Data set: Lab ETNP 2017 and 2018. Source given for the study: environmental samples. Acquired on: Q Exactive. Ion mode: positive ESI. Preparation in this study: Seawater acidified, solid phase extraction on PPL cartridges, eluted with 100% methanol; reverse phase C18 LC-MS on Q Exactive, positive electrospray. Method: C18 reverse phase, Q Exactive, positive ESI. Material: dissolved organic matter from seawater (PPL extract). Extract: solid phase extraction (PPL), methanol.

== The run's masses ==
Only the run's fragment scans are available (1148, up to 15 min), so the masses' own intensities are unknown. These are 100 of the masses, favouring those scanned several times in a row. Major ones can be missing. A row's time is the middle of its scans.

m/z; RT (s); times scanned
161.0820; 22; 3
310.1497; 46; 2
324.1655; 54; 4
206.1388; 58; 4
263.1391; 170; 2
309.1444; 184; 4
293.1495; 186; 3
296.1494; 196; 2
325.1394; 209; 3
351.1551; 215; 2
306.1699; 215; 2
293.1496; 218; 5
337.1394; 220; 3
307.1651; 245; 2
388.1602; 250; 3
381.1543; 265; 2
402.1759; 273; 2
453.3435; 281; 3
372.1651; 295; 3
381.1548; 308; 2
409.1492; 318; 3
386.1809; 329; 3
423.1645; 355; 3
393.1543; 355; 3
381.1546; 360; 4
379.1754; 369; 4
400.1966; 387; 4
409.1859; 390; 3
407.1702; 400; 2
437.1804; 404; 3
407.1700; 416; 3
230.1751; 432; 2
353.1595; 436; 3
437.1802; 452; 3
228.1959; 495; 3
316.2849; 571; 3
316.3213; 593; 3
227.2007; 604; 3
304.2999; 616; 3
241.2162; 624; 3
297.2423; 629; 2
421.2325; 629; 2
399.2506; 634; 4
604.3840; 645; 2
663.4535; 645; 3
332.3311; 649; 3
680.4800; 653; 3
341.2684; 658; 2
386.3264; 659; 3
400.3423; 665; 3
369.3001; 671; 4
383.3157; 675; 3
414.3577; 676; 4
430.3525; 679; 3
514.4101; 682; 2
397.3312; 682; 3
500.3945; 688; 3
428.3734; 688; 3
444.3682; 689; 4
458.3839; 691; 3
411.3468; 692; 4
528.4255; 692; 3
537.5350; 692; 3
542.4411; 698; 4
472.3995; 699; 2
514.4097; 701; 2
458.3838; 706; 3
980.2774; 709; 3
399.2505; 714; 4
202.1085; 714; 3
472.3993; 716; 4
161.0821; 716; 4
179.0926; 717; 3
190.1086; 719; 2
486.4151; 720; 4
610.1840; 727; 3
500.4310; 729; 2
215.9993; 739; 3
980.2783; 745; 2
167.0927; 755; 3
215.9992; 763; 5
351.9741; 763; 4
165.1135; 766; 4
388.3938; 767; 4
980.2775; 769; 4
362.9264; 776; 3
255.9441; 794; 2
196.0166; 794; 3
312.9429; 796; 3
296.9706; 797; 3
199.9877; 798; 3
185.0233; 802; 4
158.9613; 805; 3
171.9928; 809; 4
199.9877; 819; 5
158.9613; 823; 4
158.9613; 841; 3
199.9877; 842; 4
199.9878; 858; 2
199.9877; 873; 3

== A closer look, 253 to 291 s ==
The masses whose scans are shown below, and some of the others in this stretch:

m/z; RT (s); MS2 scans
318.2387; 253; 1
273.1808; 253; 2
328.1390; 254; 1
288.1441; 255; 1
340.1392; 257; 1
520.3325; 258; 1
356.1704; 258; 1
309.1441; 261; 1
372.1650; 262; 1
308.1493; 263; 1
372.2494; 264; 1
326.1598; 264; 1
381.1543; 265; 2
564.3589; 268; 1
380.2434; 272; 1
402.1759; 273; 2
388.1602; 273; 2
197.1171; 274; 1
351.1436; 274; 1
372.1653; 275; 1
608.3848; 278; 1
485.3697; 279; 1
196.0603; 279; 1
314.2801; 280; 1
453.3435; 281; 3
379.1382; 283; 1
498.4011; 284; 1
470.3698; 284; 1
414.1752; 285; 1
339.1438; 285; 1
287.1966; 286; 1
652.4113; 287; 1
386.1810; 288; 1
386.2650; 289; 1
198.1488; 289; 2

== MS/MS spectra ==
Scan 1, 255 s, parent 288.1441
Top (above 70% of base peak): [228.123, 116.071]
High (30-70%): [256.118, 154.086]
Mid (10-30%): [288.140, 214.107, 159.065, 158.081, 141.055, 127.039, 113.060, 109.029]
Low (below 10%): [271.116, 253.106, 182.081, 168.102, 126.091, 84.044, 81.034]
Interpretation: Composition C13H22NO6+; not identified further.
Assigned peaks:
  81.034: C5H5O+
  84.044: C4H6NO+
  109.029: C6H5O2+
  113.060: C6H9O2+
  116.071: C5H10NO2+
  126.091: C7H12NO+
  127.039: C6H7O3+
  141.055: C7H9O3+
  154.086: C8H12NO2+
  158.081: C7H12NO3+
  159.065: C7H11O4+
  168.102: C9H14NO2+
  182.081: C9H12NO3+
  214.107: C10H16NO4+ loss of C3H6O2
  228.123: C11H18NO4+ loss of C2H4O2
  256.118: C12H18NO5+ loss of CH4O

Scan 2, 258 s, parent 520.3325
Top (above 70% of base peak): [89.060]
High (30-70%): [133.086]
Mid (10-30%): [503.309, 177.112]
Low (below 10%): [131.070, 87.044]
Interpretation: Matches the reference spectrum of undecaethylene glycol. Formula C22H46O12, ion [M+NH4]+, structure OCCOCCOCCOCCOCCOCCOCCOCCOCCOCCOCCO.
Assigned peaks:
  87.044: C4H7O2+
  89.060: C4H9O2+ (piece *CCOCCO)
  131.070: C6H11O3+
  133.086: C6H13O3+ (piece *CCOCCOCCO)
  177.112: C8H17O4+ (piece *CCOCCOCCOCCO)

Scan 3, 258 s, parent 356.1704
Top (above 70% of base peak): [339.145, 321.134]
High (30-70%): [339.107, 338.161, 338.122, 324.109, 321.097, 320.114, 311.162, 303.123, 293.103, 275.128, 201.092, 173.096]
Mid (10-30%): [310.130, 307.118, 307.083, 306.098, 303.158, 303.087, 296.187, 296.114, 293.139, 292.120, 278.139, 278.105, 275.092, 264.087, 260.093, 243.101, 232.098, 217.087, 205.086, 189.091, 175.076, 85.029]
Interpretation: Composition C17H26NO7+; not identified further.
Assigned peaks:
  85.029: C4H5O2+
  173.096: C12H13O+
  175.076: C11H11O2+
  189.091: C12H13O2+
  205.086: C12H13O3+
  243.101: C15H15O3+
  275.092: C15H15O5+
  275.128: C16H19O4+
  278.139: C15H20NO4+ loss of C2H6O3
  293.139: C16H21O5+ loss of CH5NO2
  296.114: C14H18NO6+ loss of C3H8O
  303.123: C17H19O5+ loss of 2 H2O + NH3
  307.118: C16H19O6+
  321.134: C17H21O6+ loss of H2O + NH3
  338.161: C17H24NO6+ loss of H2O
  339.145: C17H23O7+ loss of NH3

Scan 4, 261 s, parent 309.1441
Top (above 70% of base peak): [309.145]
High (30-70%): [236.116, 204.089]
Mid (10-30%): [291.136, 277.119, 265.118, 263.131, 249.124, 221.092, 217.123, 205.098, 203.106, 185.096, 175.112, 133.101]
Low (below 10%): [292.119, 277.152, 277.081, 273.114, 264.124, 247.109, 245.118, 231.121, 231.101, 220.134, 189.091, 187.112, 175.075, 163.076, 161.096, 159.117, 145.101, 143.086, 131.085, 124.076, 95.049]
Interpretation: Likely formula C15H20N2O5 ([M+H]+, ion C15H21N2O5+).
Assigned peaks:
  95.049: C6H7O+
  124.076: C7H10NO+
  131.085: C10H11+
  133.101: C10H13+
  143.086: C11H11+
  145.101: C11H13+
  159.117: C12H15+
  161.096: C11H13O+
  163.076: C10H11O2+
  175.075: C11H11O2+
  175.112: C12H15O+
  185.096: C13H13O+
  187.112: C13H15O+
  189.091: C12H13O2+
  203.106: C13H15O2+
  204.089: C11H12N2O2+•
  205.098: C11H13N2O2+
  217.123: C14H17O2+ loss of CH4N2O3
  220.134: C13H18NO2+ loss of C2H3NO3
  221.092: C11H13N2O3+ loss of C4H8O2
  231.101: C14H15O3+ loss of CH6N2O2
  236.116: C12H16N2O3+•
  249.124: C13H17N2O3+ loss of C2H4O2
  265.118: C13H17N2O4+ loss of C2H4O
  277.119: C14H17N2O4+ loss of CH4O
  292.119: C15H18NO5+ loss of NH3
  309.145: C15H21N2O5+ (precursor)

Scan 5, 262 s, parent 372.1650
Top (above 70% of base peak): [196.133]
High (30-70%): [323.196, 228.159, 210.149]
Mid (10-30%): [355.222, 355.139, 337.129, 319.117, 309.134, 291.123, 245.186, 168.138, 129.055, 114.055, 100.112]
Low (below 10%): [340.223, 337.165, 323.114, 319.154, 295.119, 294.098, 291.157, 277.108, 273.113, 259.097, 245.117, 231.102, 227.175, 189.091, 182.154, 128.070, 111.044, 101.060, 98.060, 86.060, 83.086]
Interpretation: Composition C17H26NO8+; not identified further.
Assigned peaks:
  83.086: C6H11+
  101.060: C5H9O2+
  111.044: C6H7O2+
  129.055: C6H9O3+
  168.138: C10H18NO+
  182.154: C11H20NO+
  189.091: C12H13O2+
  196.133: C11H18NO2+
  210.149: C12H20NO2+
  228.159: C12H22NO3+
  231.102: C14H15O3+
  245.117: C15H17O3+
  259.097: C15H15O4+
  273.113: C16H17O4+
  277.108: C15H17O5+
  291.123: C16H19O5+
  294.098: C14H16NO6+
  309.134: C16H21O6+ loss of CH5NO2
  319.117: C17H19O6+ loss of 2 H2O + NH3
  323.114: C16H19O7+
  337.129: C17H21O7+ loss of H2O + NH3
  355.139: C17H23O8+ loss of NH3

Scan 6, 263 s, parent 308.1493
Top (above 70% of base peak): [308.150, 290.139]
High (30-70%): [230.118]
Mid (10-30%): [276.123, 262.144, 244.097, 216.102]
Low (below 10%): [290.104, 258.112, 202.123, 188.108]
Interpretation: Composition C16H22NO5+; not identified further.
Assigned peaks:
  188.108: C12H14NO+
  202.123: C13H16NO+
  216.102: C13H14NO2+ loss of C3H8O3
  230.118: C14H16NO2+ loss of C2H6O3
  244.097: C14H14NO3+
  258.112: C15H16NO3+
  262.144: C15H20NO3+ loss of CH2O2
  276.123: C15H18NO4+ loss of CH4O
  290.139: C16H20NO4+ loss of H2O
  308.150: C16H22NO5+ (precursor)

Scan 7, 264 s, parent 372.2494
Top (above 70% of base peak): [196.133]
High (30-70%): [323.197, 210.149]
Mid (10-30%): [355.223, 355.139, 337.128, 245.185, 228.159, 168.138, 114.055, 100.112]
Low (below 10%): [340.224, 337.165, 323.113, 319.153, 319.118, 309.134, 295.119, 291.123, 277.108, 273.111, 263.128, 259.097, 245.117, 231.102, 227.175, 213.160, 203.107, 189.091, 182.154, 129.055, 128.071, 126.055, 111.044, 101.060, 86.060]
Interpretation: Likely formula C18H33N3O5 ([M+H]+, ion C18H34N3O5+).
Assigned peaks:
  86.060: C4H8NO+
  100.112: C6H14N+
  101.060: C5H9O2+
  111.044: C6H7O2+
  114.055: C5H8NO2+
  126.055: C6H8NO2+
  128.071: C6H10NO2+
  129.055: C6H9O3+
  168.138: C10H18NO+
  182.154: C11H20NO+
  189.091: C12H13O2+
  196.133: C11H18NO2+
  203.107: C13H15O2+
  210.149: C12H20NO2+
  213.160: C11H21N2O2+
  227.175: C12H23N2O2+
  228.159: C12H22NO3+
  245.185: C12H25N2O3+
  323.197: C17H27N2O4+
  355.223: C18H31N2O5+ loss of NH3

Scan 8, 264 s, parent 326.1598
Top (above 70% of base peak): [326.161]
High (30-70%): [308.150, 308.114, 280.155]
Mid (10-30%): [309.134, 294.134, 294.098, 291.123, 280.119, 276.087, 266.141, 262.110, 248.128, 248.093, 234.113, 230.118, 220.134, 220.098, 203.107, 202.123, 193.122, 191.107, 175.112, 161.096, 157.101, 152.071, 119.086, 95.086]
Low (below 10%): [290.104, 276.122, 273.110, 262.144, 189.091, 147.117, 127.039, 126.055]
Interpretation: Composition C16H24NO6+; not identified further.
Assigned peaks:
  95.086: C7H11+
  119.086: C9H11+
  126.055: C6H8NO2+
  127.039: C6H7O3+
  147.117: C11H15+
  152.071: C8H10NO2+
  157.101: C12H13+
  161.096: C11H13O+
  175.112: C12H15O+
  189.091: C12H13O2+
  191.107: C12H15O2+
  193.122: C12H17O2+
  202.123: C13H16NO+
  203.107: C13H15O2+
  220.098: C12H14NO3+
  220.134: C13H18NO2+
  230.118: C14H16NO2+
  234.113: C13H16NO3+ loss of C3H8O3
  248.128: C14H18NO3+ loss of C2H6O3
  262.144: C15H20NO3+ loss of CH2O2 + H2O
  280.155: C15H22NO4+ loss of CH2O2
  291.123: C16H19O5+ loss of H2O + NH3
  294.134: C15H20NO5+ loss of CH4O
  308.150: C16H22NO5+ loss of H2O
  326.161: C16H24NO6+ (precursor)

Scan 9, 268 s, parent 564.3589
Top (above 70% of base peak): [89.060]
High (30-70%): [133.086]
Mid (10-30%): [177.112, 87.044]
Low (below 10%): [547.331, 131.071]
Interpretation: [M+NH4]+ of C24H50O13. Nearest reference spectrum dodecaethylene glycol, C(COCCOCCOCCOCCOCCO)OCCOCCOCCOCCOCCOCCO; the fit is partial, so an isomer is as likely.
Assigned peaks:
  87.044: C4H7O2+
  89.060: C4H9O2+
  131.071: C6H11O3+
  133.086: C6H13O3+
  177.112: C8H17O4+
  547.331: C24H51O13+ loss of NH3

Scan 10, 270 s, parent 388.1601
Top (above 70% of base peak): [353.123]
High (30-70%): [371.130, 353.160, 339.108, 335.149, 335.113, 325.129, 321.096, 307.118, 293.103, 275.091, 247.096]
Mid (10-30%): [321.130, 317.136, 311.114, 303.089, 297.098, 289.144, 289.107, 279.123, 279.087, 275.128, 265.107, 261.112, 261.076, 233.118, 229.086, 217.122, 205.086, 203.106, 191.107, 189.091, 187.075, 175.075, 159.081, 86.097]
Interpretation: Likely formula C17H22O9 ([M+NH4]+, ion C17H26NO9+).
Assigned peaks:
  159.081: C11H11O+
  175.075: C11H11O2+
  187.075: C12H11O2+
  189.091: C12H13O2+
  191.107: C12H15O2+
  203.106: C13H15O2+
  205.086: C12H13O3+
  217.122: C14H17O2+
  229.086: C14H13O3+
  233.118: C14H17O3+
  247.096: C14H15O4+
  261.076: C14H13O5+
  261.112: C15H17O4+
  265.107: C14H17O5+
  275.091: C15H15O5+
  275.128: C16H19O4+
  279.087: C14H15O6+
  279.123: C15H19O5+
  289.107: C16H17O5+
  293.103: C15H17O6+
  297.098: C14H17O7+ loss of C3H9NO2
  307.118: C16H19O6+
  321.096: C16H17O7+
  325.129: C16H21O7+ loss of CH5NO2
  335.113: C17H19O7+ loss of 2 H2O + NH3
  339.108: C16H19O8+
  353.123: C17H21O8+ loss of H2O + NH3

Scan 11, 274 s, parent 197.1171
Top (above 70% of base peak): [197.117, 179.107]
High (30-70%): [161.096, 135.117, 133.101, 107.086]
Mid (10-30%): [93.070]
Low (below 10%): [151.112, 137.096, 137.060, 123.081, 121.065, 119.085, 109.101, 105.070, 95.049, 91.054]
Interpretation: Putatively Loliolide (C11H16O3, [M+H]+): C1C(O)CC2(C)OC(=O)C=C2C1(C)C.
Assigned peaks:
  91.054: C7H7+
  93.070: C7H9+
  95.049: C6H7O+
  105.070: C8H9+ loss of C3H8O3
  107.086: C8H11+ loss of C3H6O3
  109.101: C8H13+ loss of C3H4O3
  119.085: C9H11+ loss of C2H6O3
  121.065: C8H9O+ loss of C3H8O2
  123.081: C8H11O+ loss of C3H6O2
  133.101: C10H13+ loss of CH2O2 + H2O
  135.117: C10H15+ loss of CH2O3
  137.060: C8H9O2+ loss of C3H8O
  137.096: C9H13O+ loss of C2H4O2
  151.112: C10H15O+ loss of CH2O2
  161.096: C11H13O+ loss of 2 H2O
  179.107: C11H15O2+ loss of H2O
  197.117: C11H17O3+ (precursor)

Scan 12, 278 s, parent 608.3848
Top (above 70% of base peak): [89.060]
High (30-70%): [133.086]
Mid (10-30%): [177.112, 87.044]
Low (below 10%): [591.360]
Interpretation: Formula C26H54O14, ion [M+NH4]+. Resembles HO-PEG13-OH (OCCOCCOCCOCCOCCOCCOCCOCCOCCOCCOCCOCCOCCO) but not peak for peak; possibly an isomer.
Assigned peaks:
  87.044: C4H7O2+
  89.060: C4H9O2+
  133.086: C6H13O3+
  177.112: C8H17O4+

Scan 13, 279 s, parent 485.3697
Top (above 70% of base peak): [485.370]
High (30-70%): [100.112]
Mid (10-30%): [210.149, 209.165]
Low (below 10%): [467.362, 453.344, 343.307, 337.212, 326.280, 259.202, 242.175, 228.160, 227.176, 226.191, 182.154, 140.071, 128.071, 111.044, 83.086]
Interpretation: Likely formula C25H48N4O5 ([M+H]+, ion C25H49N4O5+).
Assigned peaks:
  83.086: C6H11+
  100.112: C6H14N+
  111.044: C6H7O2+
  128.071: C6H10NO2+
  140.071: C7H10NO2+
  182.154: C11H20NO+
  209.165: C12H21N2O+
  210.149: C12H20NO2+
  226.191: C12H24N3O+
  227.176: C12H23N2O2+
  228.160: C12H22NO3+
  242.175: C13H24NO3+
  259.202: C13H27N2O3+
  326.280: C18H36N3O2+
  343.307: C18H39N4O2+
  453.344: C24H45N4O4+ loss of CH4O
  485.370: C25H49N4O5+ (precursor)

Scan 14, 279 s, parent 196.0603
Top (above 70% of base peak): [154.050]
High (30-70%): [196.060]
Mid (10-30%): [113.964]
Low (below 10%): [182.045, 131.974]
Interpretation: Composition C9H10NO4+; not identified further.
Assigned peaks:
  154.050: C7H8NO3+ loss of C2H2O
  182.045: C8H8NO4+ loss of CH2
  196.060: C9H10NO4+ (precursor)

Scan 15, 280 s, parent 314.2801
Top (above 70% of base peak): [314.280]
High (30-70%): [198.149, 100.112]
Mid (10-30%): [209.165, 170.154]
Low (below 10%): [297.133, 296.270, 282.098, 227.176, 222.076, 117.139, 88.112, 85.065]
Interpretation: Likely formula C17H35N3O2 ([M+H]+, ion C17H36N3O2+).
Ranked candidates for C17H35N3O2 [M+H]+:
  CCCCCNC(=O)CCCCC(=O)NCCCCCCN (in silico): 20%
  something else: 80%
Assigned peaks:
  85.065: C5H9O+
  88.112: C5H14N+
  100.112: C6H14N+
  117.139: C6H17N2+
  170.154: C10H20NO+
  198.149: C11H20NO2+
  227.176: C12H23N2O2+ loss of C5H13N
  296.270: C17H34N3O+ loss of H2O
  314.280: C17H36N3O2+ (precursor)

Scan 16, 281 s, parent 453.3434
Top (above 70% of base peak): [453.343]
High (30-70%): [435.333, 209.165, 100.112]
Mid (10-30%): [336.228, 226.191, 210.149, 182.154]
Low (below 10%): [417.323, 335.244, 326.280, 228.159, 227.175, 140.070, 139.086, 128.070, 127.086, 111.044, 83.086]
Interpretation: Composition C24H45N4O4+; not identified further.
Assigned peaks:
  83.086: C6H11+
  100.112: C6H14N+
  111.044: C6H7O2+
  127.086: C6H11N2O+
  128.070: C6H10NO2+
  139.086: C7H11N2O+
  140.070: C7H10NO2+
  182.154: C11H20NO+
  209.165: C12H21N2O+
  210.149: C12H20NO2+
  226.191: C12H24N3O+
  227.175: C12H23N2O2+
  228.159: C12H22NO3+
  326.280: C18H36N3O2+
  335.244: C18H31N4O2+
  336.228: C18H30N3O3+
  417.323: C24H41N4O2+ loss of 2 H2O
  435.333: C24H43N4O3+ loss of H2O
  453.343: C24H45N4O4+ (precursor)

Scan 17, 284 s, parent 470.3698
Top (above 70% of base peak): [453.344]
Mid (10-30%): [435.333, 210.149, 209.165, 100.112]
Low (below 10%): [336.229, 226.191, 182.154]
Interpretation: [M+NH4]+ of C24H44N4O4; best candidate, uncertain: O=C1CCCCC(=O)NCCCCCCNC(=O)CCCCC(=O)NCCCCCCN1. Class: Lactams.
Ranked candidates for C24H44N4O4 [M+NH4]+:
  O=C1CCCCC(=O)NCCCCCCNC(=O)CCCCC(=O)NCCCCCCN1: 68%
  something else: 32%
Assigned peaks:
  100.112: C6H14N+
  182.154: C11H20NO+
  209.165: C12H21N2O+
  210.149: C12H20NO2+
  226.191: C12H24N3O+
  435.333: C24H43N4O3+ loss of H2O + NH3
  453.344: C24H45N4O4+ loss of NH3

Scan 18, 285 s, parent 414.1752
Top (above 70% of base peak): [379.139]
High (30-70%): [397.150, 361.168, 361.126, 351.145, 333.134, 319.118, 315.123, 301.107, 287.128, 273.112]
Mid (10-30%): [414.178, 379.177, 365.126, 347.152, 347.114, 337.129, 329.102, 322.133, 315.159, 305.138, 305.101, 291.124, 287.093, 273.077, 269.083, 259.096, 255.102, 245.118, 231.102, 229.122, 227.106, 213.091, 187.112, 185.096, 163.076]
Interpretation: Likely formula C19H24O9 ([M+NH4]+, ion C19H28NO9+).
Assigned peaks:
  163.076: C10H11O2+
  185.096: C13H13O+
  187.112: C13H15O+
  213.091: C14H13O2+
  227.106: C15H15O2+
  229.122: C15H17O2+
  231.102: C14H15O3+
  245.118: C15H17O3+
  255.102: C16H15O3+
  273.112: C16H17O4+
  287.128: C17H19O4+
  301.107: C17H17O5+
  305.101: C16H17O6+
  305.138: C17H21O5+
  315.123: C18H19O5+
  319.118: C17H19O6+
  329.102: C18H17O6+
  333.134: C18H21O6+
  337.129: C17H21O7+ loss of C2H7NO2
  347.114: C18H19O7+
  351.145: C18H23O7+ loss of CH5NO2
  379.139: C19H23O8+ loss of H2O + NH3
  397.150: C19H25O9+ loss of NH3
  414.178: C19H28NO9+ (precursor)

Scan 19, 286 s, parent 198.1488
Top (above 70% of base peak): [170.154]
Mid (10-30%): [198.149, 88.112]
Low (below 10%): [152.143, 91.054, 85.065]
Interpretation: Composition C11H20NO2+; not identified further.
Assigned peaks:
  85.065: C5H9O+
  88.112: C5H14N+
  91.054: C7H7+
  152.143: C10H18N+ loss of CH2O2
  170.154: C10H20NO+ loss of CO
  198.149: C11H20NO2+ (precursor)

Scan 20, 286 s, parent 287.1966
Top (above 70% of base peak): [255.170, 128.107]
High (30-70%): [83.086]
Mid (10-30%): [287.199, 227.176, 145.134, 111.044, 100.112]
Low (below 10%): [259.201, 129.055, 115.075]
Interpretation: Composition C14H27N2O4+; not identified further.
Assigned peaks:
  83.086: C6H11+
  100.112: C6H14N+
  111.044: C6H7O2+
  115.075: C6H11O2+
  128.107: C7H14NO+
  129.055: C6H9O3+
  145.134: C7H17N2O+
  227.176: C12H23N2O2+ loss of C2H4O2
  255.170: C13H23N2O3+ loss of CH4O
  259.201: C13H27N2O3+ loss of CO
  287.199: C14H27N2O4+ (precursor)

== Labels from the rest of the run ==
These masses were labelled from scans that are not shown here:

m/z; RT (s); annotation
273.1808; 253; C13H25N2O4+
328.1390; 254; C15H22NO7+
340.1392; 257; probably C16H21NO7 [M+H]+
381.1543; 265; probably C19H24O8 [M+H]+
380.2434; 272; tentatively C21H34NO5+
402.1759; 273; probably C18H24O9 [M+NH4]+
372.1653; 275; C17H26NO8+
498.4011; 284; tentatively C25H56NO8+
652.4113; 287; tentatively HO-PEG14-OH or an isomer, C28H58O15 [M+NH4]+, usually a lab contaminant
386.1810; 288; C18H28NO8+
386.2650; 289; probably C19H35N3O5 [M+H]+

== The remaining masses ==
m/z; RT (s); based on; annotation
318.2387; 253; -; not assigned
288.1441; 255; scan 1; C13H22NO6+
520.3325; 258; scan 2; putatively undecaethylene glycol, C22H46O12 [M+NH4]+, usually a lab contaminant
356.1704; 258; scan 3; C17H26NO7+
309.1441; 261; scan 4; probably C15H20N2O5 [M+H]+
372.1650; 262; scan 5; C17H26NO8+
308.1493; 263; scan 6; C16H22NO5+
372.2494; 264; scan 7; probably C18H33N3O5 [M+H]+
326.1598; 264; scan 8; C16H24NO6+
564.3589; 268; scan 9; tentatively dodecaethylene glycol or an isomer, C24H50O13 [M+NH4]+, usually a lab contaminant
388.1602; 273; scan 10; probably C17H22O9 [M+NH4]+
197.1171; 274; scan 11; putatively Loliolide, C11H16O3 [M+H]+
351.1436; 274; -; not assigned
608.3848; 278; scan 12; tentatively HO-PEG13-OH or an isomer, C26H54O14 [M+NH4]+, usually a lab contaminant
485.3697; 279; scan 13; probably C25H48N4O5 [M+H]+
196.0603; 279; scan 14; C9H10NO4+
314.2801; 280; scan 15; probably C17H35N3O2 [M+H]+
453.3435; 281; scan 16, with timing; probably [M+H]+ of the molecule that gives 470.3698 (tentatively O=C1CCCCC(=O)NCCCCCCNC(=O)CCCCC(=O)NCCCCCCN1), usually a lab contaminant
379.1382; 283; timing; probably [M+H-H2O]+ of the molecule that gives 414.1752 (C19H24O9)
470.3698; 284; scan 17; tentatively O=C1CCCCC(=O)NCCCCCCNC(=O)CCCCC(=O)NCCCCCCN1, C24H44N4O4 [M+NH4]+, usually a lab contaminant
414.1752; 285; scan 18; probably C19H24O9 [M+NH4]+
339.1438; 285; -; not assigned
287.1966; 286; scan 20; C14H27N2O4+
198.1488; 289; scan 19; C11H20NO2+

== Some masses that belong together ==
- At 284 s, 2 masses probably come from one molecule, tentatively O=C1CCCCC(=O)NCCCCCCNC(=O)CCCCC(=O)NCCCCCCN1 (C24H44N4O4), usually a lab contaminant: 470.3698 [M+NH4]+ and 453.3435 [M+H]+.
- At 285 s, 2 masses probably come from one molecule, C19H24O9: 414.1752 [M+NH4]+ and 379.1382 [M+H-H2O]+.